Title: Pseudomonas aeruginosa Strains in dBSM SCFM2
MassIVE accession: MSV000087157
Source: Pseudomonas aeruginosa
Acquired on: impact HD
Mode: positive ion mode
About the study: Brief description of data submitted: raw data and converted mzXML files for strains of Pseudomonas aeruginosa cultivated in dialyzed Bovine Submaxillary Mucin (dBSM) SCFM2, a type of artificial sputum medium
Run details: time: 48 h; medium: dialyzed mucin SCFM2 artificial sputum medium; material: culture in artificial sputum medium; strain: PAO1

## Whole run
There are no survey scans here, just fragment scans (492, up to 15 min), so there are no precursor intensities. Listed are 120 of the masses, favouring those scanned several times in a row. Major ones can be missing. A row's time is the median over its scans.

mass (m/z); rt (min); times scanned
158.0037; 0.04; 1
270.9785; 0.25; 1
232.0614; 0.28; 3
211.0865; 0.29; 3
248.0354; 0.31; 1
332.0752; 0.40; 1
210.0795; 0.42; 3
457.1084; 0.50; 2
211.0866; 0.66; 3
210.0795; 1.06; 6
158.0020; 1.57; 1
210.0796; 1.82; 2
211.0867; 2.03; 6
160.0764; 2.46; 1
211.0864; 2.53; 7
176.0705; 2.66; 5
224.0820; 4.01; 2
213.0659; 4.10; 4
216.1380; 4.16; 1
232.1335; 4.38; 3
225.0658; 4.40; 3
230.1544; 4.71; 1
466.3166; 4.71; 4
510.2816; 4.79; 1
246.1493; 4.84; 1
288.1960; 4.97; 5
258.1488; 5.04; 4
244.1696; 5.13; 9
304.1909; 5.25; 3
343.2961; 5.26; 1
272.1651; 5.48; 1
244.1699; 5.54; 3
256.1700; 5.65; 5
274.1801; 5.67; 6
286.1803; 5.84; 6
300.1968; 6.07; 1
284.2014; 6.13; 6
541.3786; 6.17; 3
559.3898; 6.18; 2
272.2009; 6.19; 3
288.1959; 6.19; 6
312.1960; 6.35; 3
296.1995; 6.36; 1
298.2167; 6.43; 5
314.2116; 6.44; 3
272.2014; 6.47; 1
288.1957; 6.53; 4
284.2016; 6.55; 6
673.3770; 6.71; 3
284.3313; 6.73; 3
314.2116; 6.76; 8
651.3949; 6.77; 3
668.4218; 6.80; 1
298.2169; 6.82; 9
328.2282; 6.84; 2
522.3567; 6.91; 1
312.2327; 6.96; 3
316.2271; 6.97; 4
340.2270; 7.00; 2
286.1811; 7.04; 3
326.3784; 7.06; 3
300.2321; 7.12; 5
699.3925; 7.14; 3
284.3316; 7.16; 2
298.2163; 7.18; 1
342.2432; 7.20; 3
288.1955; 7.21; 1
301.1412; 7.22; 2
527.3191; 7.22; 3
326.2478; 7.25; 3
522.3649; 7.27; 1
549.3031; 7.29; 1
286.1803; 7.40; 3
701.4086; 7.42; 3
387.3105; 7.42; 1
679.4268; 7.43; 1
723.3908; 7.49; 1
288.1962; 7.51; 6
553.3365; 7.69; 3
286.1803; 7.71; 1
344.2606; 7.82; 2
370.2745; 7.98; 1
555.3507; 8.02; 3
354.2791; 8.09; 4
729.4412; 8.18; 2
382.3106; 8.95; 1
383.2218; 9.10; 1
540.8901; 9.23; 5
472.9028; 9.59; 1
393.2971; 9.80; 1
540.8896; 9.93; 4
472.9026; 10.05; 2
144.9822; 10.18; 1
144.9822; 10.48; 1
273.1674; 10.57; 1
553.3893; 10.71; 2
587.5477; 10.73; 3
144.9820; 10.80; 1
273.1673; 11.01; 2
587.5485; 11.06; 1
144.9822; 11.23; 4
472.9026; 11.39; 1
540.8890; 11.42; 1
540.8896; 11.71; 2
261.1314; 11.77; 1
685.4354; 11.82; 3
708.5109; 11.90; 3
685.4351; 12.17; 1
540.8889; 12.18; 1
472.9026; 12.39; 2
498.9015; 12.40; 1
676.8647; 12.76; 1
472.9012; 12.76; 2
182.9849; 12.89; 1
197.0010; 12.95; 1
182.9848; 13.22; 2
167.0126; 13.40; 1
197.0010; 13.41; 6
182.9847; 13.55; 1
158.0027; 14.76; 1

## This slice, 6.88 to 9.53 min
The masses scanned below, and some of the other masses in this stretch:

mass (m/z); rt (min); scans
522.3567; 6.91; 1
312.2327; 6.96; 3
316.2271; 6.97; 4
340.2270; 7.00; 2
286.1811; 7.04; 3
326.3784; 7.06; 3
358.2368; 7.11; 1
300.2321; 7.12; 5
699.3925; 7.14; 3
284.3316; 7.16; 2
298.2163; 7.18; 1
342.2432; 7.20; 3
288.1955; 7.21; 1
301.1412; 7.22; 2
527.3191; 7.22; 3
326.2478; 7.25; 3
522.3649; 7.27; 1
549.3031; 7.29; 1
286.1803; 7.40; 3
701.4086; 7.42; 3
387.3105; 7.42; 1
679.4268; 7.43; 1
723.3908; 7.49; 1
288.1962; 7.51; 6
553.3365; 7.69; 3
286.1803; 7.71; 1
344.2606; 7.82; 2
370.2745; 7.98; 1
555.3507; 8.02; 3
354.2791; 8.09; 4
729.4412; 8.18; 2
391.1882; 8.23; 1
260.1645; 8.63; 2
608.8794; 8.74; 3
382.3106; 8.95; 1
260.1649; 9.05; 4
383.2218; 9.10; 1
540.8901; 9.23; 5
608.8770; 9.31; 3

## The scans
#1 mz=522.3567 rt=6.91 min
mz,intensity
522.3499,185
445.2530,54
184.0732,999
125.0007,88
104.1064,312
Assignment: Fragments are those of a lysophosphatidylcholine. Mass fits LPC 18:1, C26H52NO7P, as [M+H]+.
Peak assignments: 104.1064 = C5H14NO+; 184.0732 = C5H15NO4P+; 522.3499 = C26H53NO7P+ (precursor)

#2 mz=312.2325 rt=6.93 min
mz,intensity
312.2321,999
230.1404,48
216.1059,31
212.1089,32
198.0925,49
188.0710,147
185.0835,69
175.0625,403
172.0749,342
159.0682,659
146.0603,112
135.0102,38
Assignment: Best ion formula, uncertain: C21H30NO+.
Possible structures for C21H29NO [M+H]+ (probability): 2-(3'-(2'-hexylcyclopropyl)propyl)-4-hydroxyquinoline, CCCCCCC1CC1CCCc1cc(=O)c2ccccc2[nH]1, p=15%; CCCCCCC=CCCCCc1cc(=O)c2ccccc2[nH]1 (in silico), p=6%; something else, p=79%
Peak assignments: 146.0603 = C9H8NO+ loss of C12H22; 159.0682 = C10H9NO+•; 172.0749 = C11H10NO+ loss of C10H20; 185.0835 = C12H11NO+•; 312.2321 = C21H30NO+ (precursor)

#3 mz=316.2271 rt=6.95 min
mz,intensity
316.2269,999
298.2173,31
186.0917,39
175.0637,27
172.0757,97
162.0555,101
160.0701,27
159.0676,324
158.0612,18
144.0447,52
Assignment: Ion C20H30NO2+, likely [M+H]+ of C20H29NO2; structure open. Likely class: Quinolines and derivatives.
Possible structures for C20H29NO2 [M+H]+ (probability): CCCCCCCCCCCc1cc(O)c2ccccc2[n+]1[O-] (in silico), p=13%; something else, p=87%
Peak assignments: 144.0447 = C9H6NO+ loss of C11H24O; 159.0676 = C10H9NO+•; 162.0555 = C9H8NO2+ loss of C11H22; 172.0757 = C11H10NO+ loss of C9H20O; 186.0917 = C12H12NO+ loss of C8H18O; 316.2269 = C20H30NO2+ (precursor)

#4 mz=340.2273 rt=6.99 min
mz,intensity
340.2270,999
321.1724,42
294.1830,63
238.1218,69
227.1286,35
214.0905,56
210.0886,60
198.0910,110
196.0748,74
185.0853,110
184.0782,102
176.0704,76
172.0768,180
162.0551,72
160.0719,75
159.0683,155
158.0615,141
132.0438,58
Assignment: Best ion formula, uncertain: C22H30NO2+.

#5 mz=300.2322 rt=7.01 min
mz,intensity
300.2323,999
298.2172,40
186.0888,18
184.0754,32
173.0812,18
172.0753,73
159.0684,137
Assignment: Ion C20H30NO+, likely [M+H]+ of C20H29NO; structure open. Likely class: Quinolines and derivatives. This scan alone may not settle the call.
Possible structures for C20H29NO [M+H]+ (probability): 2-Undecyl-4(1H)-quinolinone, CCCCCCCCCCCc1cc(=O)c2ccccc2[nH]1, p=46%; something else, p=54%
Peak assignments: 159.0684 = C10H9NO+•; 172.0753 = C11H10NO+ loss of C9H20; 300.2323 = C20H30NO+ (precursor)

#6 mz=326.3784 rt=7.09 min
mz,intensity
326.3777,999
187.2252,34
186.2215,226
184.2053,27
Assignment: Didecyl-dimethylammonium, CCCCCCCCCC[N+](C)(C)CCCCCCCCCC or a close isomer (C22H48N, [M]+). Likely class: Organonitrogen compounds.
Peak assignments: 184.2053 = C12H26N+ loss of C10H22; 186.2215 = C12H28N+ loss of C10H20; 326.3777 = C22H48N+ (precursor)

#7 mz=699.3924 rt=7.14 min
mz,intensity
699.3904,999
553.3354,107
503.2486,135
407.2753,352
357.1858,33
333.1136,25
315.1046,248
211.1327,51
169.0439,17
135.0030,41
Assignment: Ion C34H60NaO13+, likely [M+Na]+ of C34H60O13; structure open. Likely class: Fatty Acyls.
Possible structures for C34H60O13 [M+Na]+ (probability): CCCCCCCC=CC(CC(=O)O)OC(=O)CC(CCCCCCC)OC1OC(C)C(O)C(O)C1OC1OC(C)C(O)C(O)C1O (in silico), p=12%; something else, p=88%
Peak assignments: 211.1327 = C12H19O3+; 315.1046 = C12H20NaO8+; 333.1136 = C12H22NaO9+; 407.2753 = C22H40NaO5+; 503.2486 = C24H39O11+ loss of C10H21NaO2; 699.3904 = C34H60NaO13+ (precursor)

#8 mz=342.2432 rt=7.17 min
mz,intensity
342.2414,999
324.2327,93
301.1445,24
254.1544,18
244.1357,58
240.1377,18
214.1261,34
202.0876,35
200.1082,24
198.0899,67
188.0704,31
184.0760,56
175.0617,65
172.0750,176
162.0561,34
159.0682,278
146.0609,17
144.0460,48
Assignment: Ion C22H32NO2+, likely [M+H]+ of C22H31NO2; structure open. Likely class: Quinolines and derivatives.
Peak assignments: 159.0682 = C10H9NO+•; 172.0750 = C11H10NO+ loss of C11H22O; 175.0617 = C10H9NO2+•; 184.0760 = C12H10NO+ loss of C10H22O; 188.0704 = C11H10NO2+ loss of C11H22; 240.1377 = C16H18NO+ loss of C6H14O; 254.1544 = C17H20NO+ loss of C5H12O; 324.2327 = C22H30NO+ loss of H2O; 342.2414 = C22H32NO2+ (precursor)

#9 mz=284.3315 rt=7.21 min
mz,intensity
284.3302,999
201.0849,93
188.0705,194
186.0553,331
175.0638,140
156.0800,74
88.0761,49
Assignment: Best ion formula, uncertain: C19H42N+. This scan alone may not settle the call.

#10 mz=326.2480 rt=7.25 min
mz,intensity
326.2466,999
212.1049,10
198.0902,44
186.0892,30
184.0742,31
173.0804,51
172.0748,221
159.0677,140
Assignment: Ion C22H32NO+, likely [M+H]+ of C22H31NO; structure open. Likely class: Quinolines and derivatives.
Peak assignments: 159.0677 = C10H9NO+•; 172.0748 = C11H10NO+ loss of C11H22; 198.0902 = C13H12NO+ loss of C9H20; 326.2466 = C22H32NO+ (precursor)

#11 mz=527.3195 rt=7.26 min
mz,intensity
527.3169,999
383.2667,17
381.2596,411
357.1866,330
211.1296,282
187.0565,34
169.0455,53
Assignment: [M+Na]+ of C26H48O9; probably Rha-C10-C10, CCCCCCCC(CC(=O)O)OC(=O)CC(CCCCCCC)OC1OC(C)C(O)C(O)C1O or a near isomer. Likely class: Fatty Acyls.
Peak assignments: 187.0565 = C6H12NaO5+; 211.1296 = C10H20NaO3+; 357.1866 = C16H30NaO7+ loss of C10H18O2; 381.2596 = C20H38NaO5+ loss of C6H10O4; 527.3169 = C26H48NaO9+ (precursor)

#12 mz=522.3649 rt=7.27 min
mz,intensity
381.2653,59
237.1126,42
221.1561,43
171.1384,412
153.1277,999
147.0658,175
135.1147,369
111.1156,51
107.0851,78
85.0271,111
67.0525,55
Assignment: Elutes with scan 11, and the two masses fit one molecule, C26H48O9, as [M+Na]+ there and [M+NH4]+ here. [M+NH4]+ of C26H48O9; a weak lead is Rha-C10-C10, CCCCCCCC(CC(=O)O)OC(=O)CC(CCCCCCC)OC1OC(C)C(O)C(O)C1O or something close to it. Likely class: Fatty Acyls. Another ion of the same compound would help confirm this.
Peak assignments: 107.0851 = C8H11+; 147.0658 = C6H11O4+; 153.1277 = C10H17O+; 171.1384 = C10H19O2+; 237.1126 = C13H17O4+

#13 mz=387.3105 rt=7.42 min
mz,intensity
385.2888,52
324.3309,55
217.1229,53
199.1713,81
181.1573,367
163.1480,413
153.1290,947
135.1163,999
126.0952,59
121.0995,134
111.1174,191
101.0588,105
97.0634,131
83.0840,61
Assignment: By mass alone: 163.1480 C12H19+, 135.1163 C10H15+.

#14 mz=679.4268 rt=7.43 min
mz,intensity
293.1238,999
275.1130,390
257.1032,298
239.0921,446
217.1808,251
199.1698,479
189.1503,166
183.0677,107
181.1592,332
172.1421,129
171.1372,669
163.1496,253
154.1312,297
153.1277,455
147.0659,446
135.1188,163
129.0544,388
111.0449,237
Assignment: Ion formula C34H63O13+; adduct and structure open.

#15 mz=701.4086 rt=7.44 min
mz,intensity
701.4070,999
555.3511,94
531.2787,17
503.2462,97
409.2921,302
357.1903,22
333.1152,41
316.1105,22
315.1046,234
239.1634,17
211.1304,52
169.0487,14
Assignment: [M+Na]+ of C34H62O13; a weak lead is CCCCCCCCCC(CC(=O)O)OC(=O)CC(CCCCCCC)OC1OC(C)C(O)C(O)C1OC1OC(C)C(O)C(O)C1O or something close to it. Likely class: Fatty Acyls.
Possible structures for C34H62O13 [M+Na]+ (probability): CCCCCCCCCC(CC(=O)O)OC(=O)CC(CCCCCCC)OC1OC(C)C(O)C(O)C1OC1OC(C)C(O)C(O)C1O, p=38%; something else, p=62%
Peak assignments: 169.0487 = C8H9O4+; 211.1304 = C10H20NaO3+; 239.1634 = C14H23O3+; 315.1046 = C12H20NaO8+; 333.1152 = C12H22NaO9+; 357.1903 = C18H29O7+; 409.2921 = C22H42NaO5+; 701.4070 = C34H62NaO13+ (precursor)

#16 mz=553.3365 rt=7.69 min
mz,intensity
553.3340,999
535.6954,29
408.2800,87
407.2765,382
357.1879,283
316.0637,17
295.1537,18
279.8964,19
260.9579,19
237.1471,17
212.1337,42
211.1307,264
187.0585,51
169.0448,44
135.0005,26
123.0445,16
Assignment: Ion C28H50NaO9+, likely [M+Na]+ of C28H50O9; structure open. Likely class: Fatty Acyls.
Possible structures for C28H50O9 [M+Na]+ (probability): CCCCCCC=CCC(CC(=O)OC(CCCCCCC)CC(=O)O)OC1OC(C)C(O)C(O)C1O, p=12%; CCCCCCCC=CC(CC(=O)O)OC(=O)CC(CCCCCCC)OC1OC(C)C(O)C(O)C1O (in silico), p=11%; something else, p=77%
Peak assignments: 123.0445 = C7H7O2+; 211.1307 = C10H20NaO3+; 237.1471 = C14H21O3+; 295.1537 = C16H23O5+; 357.1879 = C16H30NaO7+ loss of C12H20O2; 407.2765 = C22H40NaO5+ loss of C6H10O4; 553.3340 = C28H50NaO9+ (precursor)

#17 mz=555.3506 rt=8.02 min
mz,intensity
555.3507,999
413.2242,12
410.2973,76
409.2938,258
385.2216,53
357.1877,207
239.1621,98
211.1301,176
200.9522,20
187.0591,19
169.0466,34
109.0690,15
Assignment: [M+Na]+ of C28H52O9; a weak lead is CCCCCCCCCC(CC(=O)O)OC(=O)CC(CCCCCCC)OC1OC(C)C(O)C(O)C1O or something close to it. Likely class: Fatty Acyls.
Possible structures for C28H52O9 [M+Na]+ (probability): CCCCCCCCCC(CC(=O)O)OC(=O)CC(CCCCCCC)OC1OC(C)C(O)C(O)C1O, p=40%; CCCCCCCCCC(CC(=O)OC(CCCCCCC)CC(=O)O)OC1OC(C)C(O)C(O)C1O, p=15%; something else, p=45%
Peak assignments: 169.0466 = C6H10NaO4+; 187.0591 = C8H11O5+; 211.1301 = C10H20NaO3+; 239.1621 = C12H24NaO3+; 357.1877 = C16H30NaO7+ loss of C12H22O2; 385.2216 = C20H33O7+; 409.2938 = C24H41O5+; 555.3507 = C28H52NaO9+ (precursor)

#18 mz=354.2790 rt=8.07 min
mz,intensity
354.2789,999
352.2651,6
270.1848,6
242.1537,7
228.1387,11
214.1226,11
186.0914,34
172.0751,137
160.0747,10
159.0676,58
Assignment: Ion C24H36NO+, likely [M+H]+ of C24H35NO; structure open. Likely class: Quinolines and derivatives.
Possible structures for C24H35NO [M+H]+ (probability): CCCCCCCCC=CCCCCCc1cc(=O)c2ccccc2[nH]1 (in silico), p=12%; something else, p=88%
Peak assignments: 159.0676 = C10H9NO+•; 160.0747 = C10H10NO+ loss of C14H26; 172.0751 = C11H10NO+ loss of C13H26; 186.0914 = C12H12NO+ loss of C12H24; 214.1226 = C14H16NO+ loss of C10H20; 228.1387 = C15H18NO+ loss of C9H18; 242.1537 = C16H20NO+ loss of C8H16; 270.1848 = C18H24NO+ loss of C6H12; 354.2789 = C24H36NO+ (precursor)

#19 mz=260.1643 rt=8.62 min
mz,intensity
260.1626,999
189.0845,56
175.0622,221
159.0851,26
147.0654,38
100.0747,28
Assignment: Tentatively 2-heptyl-3-hydroxy-4(1H)-Quinolone, CCCCCCCc1nc2ccccc2c(O)c1O (C16H21NO2, [M+H]+). Likely class: Quinolines and derivatives.
Possible structures for C16H21NO2 [M+H]+ (probability): 2-heptyl-3-hydroxy-4(1H)-Quinolone, CCCCCCCc1nc2ccccc2c(O)c1O, p=65%; something else, p=35%
Peak assignments: 100.0747 = C5H10NO+ loss of C11H12O; 175.0622 = C10H9NO2+•; 260.1626 = C16H22NO2+ (precursor)

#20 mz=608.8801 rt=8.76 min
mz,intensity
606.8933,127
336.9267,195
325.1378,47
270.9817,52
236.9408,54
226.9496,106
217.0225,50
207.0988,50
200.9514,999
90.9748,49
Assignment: Likely inorganic or metal-containing ion.

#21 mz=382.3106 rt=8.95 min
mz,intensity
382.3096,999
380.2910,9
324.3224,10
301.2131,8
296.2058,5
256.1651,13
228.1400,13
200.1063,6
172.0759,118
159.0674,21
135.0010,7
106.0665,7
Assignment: Formula candidates: C26H40NO+ 0.77. If right, neutral C26H39NO, [M+H]+. Assuming C26H40NO+: peaks explained: 200.1063 C13H14NO+, 172.0759 C11H10NO+.

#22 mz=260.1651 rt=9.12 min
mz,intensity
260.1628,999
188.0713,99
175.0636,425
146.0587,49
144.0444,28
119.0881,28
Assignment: Ion formula C16H22NO2+; adduct and structure open.

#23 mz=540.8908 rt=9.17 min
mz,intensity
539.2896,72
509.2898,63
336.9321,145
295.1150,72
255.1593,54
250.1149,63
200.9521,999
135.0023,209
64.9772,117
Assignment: Likely inorganic or metal-containing ion.

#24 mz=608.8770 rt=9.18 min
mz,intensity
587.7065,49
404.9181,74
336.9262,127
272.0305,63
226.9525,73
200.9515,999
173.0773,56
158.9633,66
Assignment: Likely inorganic or metal-containing ion.

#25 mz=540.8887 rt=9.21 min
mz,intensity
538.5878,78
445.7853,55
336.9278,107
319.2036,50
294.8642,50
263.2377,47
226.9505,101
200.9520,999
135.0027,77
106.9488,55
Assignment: Likely inorganic or metal-containing ion.

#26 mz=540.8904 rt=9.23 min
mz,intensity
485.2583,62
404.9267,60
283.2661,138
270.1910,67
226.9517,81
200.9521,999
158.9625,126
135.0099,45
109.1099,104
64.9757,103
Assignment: Likely inorganic or metal-containing ion.

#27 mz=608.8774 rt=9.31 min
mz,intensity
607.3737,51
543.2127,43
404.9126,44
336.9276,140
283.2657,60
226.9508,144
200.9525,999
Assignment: Likely inorganic or metal-containing ion.

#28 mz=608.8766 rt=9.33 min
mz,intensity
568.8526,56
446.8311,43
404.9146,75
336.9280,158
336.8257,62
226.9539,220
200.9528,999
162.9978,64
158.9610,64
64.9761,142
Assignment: Likely inorganic or metal-containing ion.

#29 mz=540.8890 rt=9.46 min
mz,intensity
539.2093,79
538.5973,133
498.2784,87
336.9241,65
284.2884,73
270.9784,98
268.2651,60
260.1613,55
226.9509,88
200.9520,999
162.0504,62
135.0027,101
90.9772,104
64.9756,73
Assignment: Likely inorganic or metal-containing ion.

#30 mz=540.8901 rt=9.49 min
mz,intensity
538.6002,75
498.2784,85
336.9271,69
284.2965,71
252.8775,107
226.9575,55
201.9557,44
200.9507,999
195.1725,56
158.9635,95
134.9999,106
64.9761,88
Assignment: Likely inorganic or metal-containing ion.

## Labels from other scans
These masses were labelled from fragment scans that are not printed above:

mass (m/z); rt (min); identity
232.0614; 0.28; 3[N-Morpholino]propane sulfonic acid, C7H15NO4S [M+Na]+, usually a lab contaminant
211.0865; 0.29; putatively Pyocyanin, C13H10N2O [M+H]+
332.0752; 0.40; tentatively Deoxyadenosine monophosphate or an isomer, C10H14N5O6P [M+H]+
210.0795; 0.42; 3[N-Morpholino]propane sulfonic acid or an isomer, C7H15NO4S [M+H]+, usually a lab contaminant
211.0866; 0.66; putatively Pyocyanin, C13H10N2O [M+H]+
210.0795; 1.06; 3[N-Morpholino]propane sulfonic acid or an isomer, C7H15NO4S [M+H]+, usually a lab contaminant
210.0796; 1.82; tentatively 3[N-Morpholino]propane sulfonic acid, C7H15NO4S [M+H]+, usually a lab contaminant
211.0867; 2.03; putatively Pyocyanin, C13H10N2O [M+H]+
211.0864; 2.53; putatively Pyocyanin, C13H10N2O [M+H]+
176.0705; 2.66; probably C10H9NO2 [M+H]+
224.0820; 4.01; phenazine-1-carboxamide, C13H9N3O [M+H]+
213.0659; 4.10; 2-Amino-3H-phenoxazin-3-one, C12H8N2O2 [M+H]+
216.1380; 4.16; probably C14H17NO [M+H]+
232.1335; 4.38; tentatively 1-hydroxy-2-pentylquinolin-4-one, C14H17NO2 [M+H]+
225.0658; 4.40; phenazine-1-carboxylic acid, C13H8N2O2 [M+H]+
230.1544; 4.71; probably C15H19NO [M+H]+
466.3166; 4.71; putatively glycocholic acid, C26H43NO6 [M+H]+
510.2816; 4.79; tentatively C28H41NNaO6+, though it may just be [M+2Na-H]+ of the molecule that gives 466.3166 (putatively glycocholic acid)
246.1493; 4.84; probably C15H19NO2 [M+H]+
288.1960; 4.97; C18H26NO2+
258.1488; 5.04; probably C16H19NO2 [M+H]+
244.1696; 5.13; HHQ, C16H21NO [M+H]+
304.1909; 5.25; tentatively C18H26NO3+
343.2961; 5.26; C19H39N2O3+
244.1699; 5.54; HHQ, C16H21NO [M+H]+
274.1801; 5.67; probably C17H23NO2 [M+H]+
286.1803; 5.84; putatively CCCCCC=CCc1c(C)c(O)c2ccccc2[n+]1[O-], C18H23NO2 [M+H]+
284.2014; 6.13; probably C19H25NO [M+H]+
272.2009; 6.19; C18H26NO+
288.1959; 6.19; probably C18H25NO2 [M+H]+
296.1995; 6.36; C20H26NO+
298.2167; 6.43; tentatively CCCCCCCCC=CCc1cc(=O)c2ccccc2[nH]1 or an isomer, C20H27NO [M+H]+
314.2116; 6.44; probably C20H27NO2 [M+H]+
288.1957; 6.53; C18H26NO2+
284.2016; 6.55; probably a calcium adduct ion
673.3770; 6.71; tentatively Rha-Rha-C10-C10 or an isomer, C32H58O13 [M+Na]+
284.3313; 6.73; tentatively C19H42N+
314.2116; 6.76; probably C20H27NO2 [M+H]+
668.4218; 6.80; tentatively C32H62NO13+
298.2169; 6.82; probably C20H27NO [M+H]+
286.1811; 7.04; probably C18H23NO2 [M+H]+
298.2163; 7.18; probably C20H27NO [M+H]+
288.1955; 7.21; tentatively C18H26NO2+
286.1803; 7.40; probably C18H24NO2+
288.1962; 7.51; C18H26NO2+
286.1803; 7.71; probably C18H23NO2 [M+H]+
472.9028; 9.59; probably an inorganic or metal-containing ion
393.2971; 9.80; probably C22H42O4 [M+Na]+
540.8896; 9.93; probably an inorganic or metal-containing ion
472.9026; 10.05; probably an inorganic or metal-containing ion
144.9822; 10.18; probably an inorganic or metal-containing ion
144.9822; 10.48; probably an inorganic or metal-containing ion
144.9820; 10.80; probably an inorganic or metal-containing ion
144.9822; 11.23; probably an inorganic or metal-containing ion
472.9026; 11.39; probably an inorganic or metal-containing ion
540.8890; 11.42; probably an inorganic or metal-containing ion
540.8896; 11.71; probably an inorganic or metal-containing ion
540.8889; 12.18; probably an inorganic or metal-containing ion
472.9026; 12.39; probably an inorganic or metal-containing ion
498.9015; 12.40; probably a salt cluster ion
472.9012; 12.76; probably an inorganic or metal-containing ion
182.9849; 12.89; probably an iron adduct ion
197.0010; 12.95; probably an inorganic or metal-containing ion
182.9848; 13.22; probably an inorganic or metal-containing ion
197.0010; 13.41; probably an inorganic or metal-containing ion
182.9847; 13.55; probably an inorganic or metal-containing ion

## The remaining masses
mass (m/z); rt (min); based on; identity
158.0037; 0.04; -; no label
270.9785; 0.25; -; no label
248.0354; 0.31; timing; probably [M+K]+ of the molecule that gives 232.0614 (3[N-Morpholino]propane sulfonic acid), usually a lab contaminant
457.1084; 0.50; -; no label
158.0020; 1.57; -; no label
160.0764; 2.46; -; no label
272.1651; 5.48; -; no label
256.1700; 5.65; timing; probably [M+H-H2O]+ of the molecule that gives 274.1801 (C17H23NO2)
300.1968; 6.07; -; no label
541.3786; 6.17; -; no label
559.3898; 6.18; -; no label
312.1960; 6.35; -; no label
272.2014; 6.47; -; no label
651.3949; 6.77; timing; probably [M+H]+ of the molecule that gives 673.3770 (tentatively Rha-Rha-C10-C10 or an isomer)
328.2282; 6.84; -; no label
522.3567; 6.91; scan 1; LPC 18:1, C26H52NO7P [M+H]+
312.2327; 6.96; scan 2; tentatively C21H30NO+
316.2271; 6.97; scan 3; probably C20H29NO2 [M+H]+
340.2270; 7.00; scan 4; tentatively C22H30NO2+
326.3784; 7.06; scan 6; Didecyl-dimethylammonium or an isomer, C22H48N [M]+, usually a lab contaminant
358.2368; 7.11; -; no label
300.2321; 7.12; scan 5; probably C20H29NO [M+H]+
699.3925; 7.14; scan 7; probably C34H60O13 [M+Na]+
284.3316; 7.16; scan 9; tentatively C19H42N+
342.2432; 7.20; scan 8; probably C22H31NO2 [M+H]+
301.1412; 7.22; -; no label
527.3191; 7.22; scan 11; likely Rha-C10-C10 or an isomer, C26H48O9 [M+Na]+
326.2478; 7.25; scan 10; probably C22H31NO [M+H]+
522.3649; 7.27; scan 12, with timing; probably [M+NH4]+ of the molecule that gives 527.3191 (likely Rha-C10-C10 or an isomer)
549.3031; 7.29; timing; probably [M+2Na-H]+ of the molecule that gives 527.3191 (likely Rha-C10-C10 or an isomer)
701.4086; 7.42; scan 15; tentatively CCCCCCCCCC(CC(=O)O)OC(=O)CC(CCCCCCC)OC1OC(C)C(O)C(O)C1OC1OC(C)C(O)C(O)C1O or an isomer, C34H62O13 [M+Na]+
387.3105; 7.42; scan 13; no label
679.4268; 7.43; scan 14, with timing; probably [M+H]+ of the molecule that gives 701.4086 (C34H62O13)
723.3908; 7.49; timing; probably [M+2Na-H]+ of the molecule that gives 701.4086 (C34H62O13)
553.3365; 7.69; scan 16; probably C28H50O9 [M+Na]+
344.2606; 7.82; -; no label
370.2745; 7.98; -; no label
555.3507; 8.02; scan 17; tentatively CCCCCCCCCC(CC(=O)O)OC(=O)CC(CCCCCCC)OC1OC(C)C(O)C(O)C1O or an isomer, C28H52O9 [M+Na]+
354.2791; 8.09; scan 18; probably C24H35NO [M+H]+
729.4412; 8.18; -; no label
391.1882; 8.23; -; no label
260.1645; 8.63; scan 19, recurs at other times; tentatively 2-heptyl-3-hydroxy-4(1H)-Quinolone, C16H21NO2 [M+H]+ (perhaps background, or a peak's tail)
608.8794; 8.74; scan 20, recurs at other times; probably an inorganic or metal-containing ion (perhaps background, or a peak's tail)
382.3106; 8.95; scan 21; no label
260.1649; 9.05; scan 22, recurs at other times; probably C16H22NO2+ (perhaps background, or a peak's tail)
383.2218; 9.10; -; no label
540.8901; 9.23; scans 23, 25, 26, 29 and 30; probably an inorganic or metal-containing ion
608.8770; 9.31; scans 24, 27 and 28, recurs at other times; probably an inorganic or metal-containing ion (perhaps background, or a peak's tail)
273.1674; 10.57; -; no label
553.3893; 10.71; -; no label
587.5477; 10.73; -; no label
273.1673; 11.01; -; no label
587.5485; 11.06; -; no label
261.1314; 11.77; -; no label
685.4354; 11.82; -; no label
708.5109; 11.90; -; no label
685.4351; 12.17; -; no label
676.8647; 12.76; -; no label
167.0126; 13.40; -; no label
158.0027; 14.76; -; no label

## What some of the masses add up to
- At 0.28 min, 2 masses probably come from one molecule, 3[N-Morpholino]propane sulfonic acid (C7H15NO4S), usually a lab contaminant: 232.0614 [M+Na]+ and 248.0354 [M+K]+.
- At 5.67 min, 2 masses probably come from one molecule, C17H23NO2: 274.1801 [M+H]+ and 256.1700 [M+H-H2O]+.
- At 6.71 min, 2 masses probably come from one molecule, tentatively Rha-Rha-C10-C10 or an isomer (C32H58O13): 673.3770 [M+Na]+ and 651.3949 [M+H]+.
- At 7.22 min, 3 masses probably come from one molecule, likely Rha-C10-C10 or an isomer (C26H48O9): 527.3191 [M+Na]+, 522.3649 [M+NH4]+ and 549.3031 [M+2Na-H]+.
- At 7.42 min, 3 masses probably come from one molecule, tentatively CCCCCCCCCC(CC(=O)O)OC(=O)CC(CCCCCCC)OC1OC(C)C(O)C(O)C1OC1OC(C)C(O)C(O)C1O or an isomer (C34H62O13): 701.4086 [M+Na]+, 679.4268 [M+H]+ and 723.3908 [M+2Na-H]+.